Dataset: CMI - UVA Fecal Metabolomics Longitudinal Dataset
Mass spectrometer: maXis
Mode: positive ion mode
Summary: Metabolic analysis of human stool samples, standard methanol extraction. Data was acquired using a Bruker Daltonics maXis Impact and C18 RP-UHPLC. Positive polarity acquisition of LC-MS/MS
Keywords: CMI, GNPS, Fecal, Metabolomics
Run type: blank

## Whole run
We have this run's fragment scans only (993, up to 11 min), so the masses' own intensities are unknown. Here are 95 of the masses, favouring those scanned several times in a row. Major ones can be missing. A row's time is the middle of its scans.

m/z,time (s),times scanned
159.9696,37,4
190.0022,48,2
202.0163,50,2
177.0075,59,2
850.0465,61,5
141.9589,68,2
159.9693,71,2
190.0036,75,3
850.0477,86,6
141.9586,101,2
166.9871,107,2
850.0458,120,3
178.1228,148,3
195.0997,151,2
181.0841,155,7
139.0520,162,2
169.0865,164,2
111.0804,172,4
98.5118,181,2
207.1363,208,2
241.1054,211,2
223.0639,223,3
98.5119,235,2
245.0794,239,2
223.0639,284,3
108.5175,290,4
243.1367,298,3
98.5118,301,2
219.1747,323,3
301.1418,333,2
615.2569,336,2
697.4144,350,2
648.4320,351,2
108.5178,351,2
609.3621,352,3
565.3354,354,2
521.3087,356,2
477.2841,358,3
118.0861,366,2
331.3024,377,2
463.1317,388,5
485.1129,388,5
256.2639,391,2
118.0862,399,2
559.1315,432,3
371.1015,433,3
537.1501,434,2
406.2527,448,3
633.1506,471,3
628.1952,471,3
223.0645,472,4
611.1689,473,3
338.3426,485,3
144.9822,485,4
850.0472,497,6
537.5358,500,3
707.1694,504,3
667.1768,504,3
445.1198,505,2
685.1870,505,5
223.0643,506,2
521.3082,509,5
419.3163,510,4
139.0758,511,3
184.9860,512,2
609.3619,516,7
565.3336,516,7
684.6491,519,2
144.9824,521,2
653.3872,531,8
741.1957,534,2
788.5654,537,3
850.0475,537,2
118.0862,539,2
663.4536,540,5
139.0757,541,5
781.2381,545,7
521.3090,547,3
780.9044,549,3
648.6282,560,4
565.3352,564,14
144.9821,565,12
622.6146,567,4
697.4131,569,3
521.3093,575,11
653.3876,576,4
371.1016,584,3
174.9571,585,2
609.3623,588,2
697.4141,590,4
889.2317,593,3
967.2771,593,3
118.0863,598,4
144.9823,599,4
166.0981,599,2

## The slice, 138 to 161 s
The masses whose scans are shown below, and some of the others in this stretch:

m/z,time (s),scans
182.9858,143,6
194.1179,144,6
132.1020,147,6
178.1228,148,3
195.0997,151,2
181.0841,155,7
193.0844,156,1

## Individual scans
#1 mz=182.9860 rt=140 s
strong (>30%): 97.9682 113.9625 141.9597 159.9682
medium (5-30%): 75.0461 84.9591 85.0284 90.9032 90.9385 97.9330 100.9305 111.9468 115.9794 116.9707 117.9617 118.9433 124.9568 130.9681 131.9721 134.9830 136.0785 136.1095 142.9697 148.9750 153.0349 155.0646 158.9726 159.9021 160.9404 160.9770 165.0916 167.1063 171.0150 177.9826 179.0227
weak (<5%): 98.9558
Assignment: Likely inorganic or metal-containing ion.

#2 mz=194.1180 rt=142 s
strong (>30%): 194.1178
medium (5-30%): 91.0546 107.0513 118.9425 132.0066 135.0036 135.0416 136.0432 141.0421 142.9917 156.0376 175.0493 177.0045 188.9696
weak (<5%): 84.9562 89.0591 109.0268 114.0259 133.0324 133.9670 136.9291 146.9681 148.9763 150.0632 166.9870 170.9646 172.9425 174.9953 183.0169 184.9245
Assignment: Best ion formula, uncertain: C11H16NO2+.

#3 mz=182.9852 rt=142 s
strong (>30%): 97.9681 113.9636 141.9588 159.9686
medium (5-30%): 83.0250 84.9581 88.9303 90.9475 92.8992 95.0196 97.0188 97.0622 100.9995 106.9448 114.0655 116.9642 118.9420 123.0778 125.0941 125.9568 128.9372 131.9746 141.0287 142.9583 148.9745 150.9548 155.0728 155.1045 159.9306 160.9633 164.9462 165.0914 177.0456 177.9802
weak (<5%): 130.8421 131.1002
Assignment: Likely inorganic or metal-containing ion. A better scan would help confirm this.

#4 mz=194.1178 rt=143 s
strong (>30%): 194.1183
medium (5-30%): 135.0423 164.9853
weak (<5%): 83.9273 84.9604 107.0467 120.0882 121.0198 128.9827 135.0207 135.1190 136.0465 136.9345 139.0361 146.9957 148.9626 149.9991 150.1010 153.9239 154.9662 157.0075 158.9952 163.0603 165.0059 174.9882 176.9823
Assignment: Best ion formula, uncertain: C11H16NO2+.

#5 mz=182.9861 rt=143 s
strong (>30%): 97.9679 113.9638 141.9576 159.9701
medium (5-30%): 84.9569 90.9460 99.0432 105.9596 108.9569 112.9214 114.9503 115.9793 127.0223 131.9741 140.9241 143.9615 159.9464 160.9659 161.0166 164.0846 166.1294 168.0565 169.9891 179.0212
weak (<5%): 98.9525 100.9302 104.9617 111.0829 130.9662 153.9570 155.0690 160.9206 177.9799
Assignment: Likely inorganic or metal-containing ion.

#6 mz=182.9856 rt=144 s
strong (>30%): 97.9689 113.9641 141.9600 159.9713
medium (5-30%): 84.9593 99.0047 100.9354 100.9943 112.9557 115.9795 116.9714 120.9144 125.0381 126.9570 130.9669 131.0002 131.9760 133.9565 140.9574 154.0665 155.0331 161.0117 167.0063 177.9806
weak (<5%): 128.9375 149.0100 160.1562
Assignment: Likely inorganic or metal-containing ion.

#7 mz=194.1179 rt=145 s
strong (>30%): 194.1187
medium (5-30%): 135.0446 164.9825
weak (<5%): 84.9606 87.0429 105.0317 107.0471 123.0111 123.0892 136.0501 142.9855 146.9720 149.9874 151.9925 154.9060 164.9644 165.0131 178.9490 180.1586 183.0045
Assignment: Best ion formula, uncertain: C11H16NO2+.

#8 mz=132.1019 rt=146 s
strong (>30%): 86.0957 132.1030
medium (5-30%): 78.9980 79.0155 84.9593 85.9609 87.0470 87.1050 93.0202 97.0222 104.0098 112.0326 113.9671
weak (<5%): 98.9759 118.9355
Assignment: Ion C6H14NO2+, likely [M+H]+ of C6H13NO2; structure open. Likely class: Carboxylic acids and derivatives. A better scan would help confirm this.
Possible structures for C6H13NO2 [M+H]+ (probability):
  Leucine, CC(C)CC(N)C(=O)O (0.31)
  Isoleucine, CCC(C)C(N)C(=O)O (0.04)
  other (0.65)
Peak formulas, by exact mass:
  86.0957: C5H12N+ loss of CH2O2
  132.1030: C6H14NO2+ (precursor)

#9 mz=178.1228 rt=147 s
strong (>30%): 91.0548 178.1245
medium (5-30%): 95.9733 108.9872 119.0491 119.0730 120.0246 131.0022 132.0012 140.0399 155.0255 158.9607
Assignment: Mass differences fit C3H9N to 119.0491. By mass alone: 91.0548 C7H7+. Possible markers: 91.0548 (benzyl or tropylium). No formula scored well. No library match.

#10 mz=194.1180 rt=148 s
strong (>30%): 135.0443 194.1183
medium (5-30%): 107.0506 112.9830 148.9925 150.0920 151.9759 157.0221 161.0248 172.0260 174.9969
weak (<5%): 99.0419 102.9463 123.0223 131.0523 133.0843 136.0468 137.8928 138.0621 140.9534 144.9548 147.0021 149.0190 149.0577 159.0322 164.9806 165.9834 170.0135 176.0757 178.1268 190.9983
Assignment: Ion C11H16NO2+, likely [M+H]+ of C11H15NO2; structure open.

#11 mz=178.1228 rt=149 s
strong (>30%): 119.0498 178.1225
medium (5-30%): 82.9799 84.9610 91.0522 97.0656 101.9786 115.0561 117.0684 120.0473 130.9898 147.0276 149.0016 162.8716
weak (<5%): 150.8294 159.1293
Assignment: Best ion formula, uncertain: C11H16NO+.

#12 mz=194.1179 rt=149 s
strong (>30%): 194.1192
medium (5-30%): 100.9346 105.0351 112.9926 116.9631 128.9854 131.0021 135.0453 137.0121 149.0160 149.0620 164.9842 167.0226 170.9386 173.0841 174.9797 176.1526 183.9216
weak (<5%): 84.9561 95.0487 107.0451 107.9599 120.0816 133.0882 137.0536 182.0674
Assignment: Mass differences fit C3H9N to 135.0453. By mass alone: 120.0816 C8H10N+. Possible markers: 120.0816 (phenylalanine immonium). No formula scored well. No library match.

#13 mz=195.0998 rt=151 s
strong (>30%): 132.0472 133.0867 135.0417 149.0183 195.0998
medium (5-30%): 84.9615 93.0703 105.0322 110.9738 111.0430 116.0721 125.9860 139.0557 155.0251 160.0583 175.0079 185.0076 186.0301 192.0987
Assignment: Best ion formula, uncertain: C9H16NaO3+. A better scan would help confirm this.

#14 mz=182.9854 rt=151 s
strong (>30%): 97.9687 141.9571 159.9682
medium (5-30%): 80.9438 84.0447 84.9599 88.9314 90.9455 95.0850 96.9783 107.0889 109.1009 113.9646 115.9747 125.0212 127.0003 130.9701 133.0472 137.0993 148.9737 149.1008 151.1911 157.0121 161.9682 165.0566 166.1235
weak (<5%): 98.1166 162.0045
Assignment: Likely inorganic or metal-containing ion. A better scan would help confirm this.

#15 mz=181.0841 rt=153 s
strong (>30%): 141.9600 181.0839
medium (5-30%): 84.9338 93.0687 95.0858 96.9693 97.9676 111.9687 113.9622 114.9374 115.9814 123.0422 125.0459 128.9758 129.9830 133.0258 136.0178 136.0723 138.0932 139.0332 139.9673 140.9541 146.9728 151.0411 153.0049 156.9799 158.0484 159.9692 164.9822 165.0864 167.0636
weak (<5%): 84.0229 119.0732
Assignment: Ion formula C8H14NaO3+; adduct and structure open. This ion alone may not settle the call.

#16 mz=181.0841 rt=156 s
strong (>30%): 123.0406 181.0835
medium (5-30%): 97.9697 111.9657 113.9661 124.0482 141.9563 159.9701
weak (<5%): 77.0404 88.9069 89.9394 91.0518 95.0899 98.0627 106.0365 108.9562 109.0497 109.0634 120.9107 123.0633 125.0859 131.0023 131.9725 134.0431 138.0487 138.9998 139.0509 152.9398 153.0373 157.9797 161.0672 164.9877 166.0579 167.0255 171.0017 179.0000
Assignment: Best ion formula, uncertain: C8H14NaO3+. This ion alone may not settle the call.

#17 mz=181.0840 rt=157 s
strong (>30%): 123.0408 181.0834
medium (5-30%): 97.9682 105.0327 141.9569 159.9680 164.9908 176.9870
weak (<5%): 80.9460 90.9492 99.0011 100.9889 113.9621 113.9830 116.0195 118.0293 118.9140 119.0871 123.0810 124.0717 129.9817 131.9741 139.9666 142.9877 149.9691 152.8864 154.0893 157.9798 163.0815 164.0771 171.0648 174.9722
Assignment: Best ion formula, uncertain: C8H14NaO3+. This ion alone may not settle the call.
Peak formulas, by exact mass:
  123.0408: C5H8NaO2+ loss of C3H6O
  181.0834: C8H14NaO3+ (precursor)

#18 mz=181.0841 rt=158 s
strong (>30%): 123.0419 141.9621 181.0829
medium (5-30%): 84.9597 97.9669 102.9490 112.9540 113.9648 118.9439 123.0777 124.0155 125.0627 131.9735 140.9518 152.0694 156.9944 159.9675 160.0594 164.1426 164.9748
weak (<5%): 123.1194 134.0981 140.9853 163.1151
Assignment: Best ion formula, uncertain: C8H14NaO3+. This ion alone may not settle the call.

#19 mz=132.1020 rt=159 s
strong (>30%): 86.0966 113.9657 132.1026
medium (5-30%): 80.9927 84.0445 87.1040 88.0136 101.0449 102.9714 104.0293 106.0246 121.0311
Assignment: [M+H]+ of C6H13NO2; a weak lead is Leucine, CC(C)CC(N)C(=O)O or something close to it. Likely class: Carboxylic acids and derivatives. A better scan would help confirm this.
Peak formulas, by exact mass:
  84.0445: C4H6NO+
  86.0966: C5H12N+ loss of CH2O2
  132.1026: C6H14NO2+ (precursor)

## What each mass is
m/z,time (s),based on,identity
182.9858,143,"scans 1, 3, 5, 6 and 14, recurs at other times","probably an inorganic or metal-containing ion (perhaps background, or a peak's tail)"
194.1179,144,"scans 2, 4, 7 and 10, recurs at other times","probably C11H15NO2 [M+H]+ (perhaps background, or a peak's tail)"
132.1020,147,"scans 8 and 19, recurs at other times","tentatively Leucine or an isomer, C6H13NO2 [M+H]+ (perhaps background, or a peak's tail)"
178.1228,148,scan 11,tentatively C11H16NO+
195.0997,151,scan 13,tentatively C9H16NaO3+
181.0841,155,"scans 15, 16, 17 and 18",probably C8H14NaO3+
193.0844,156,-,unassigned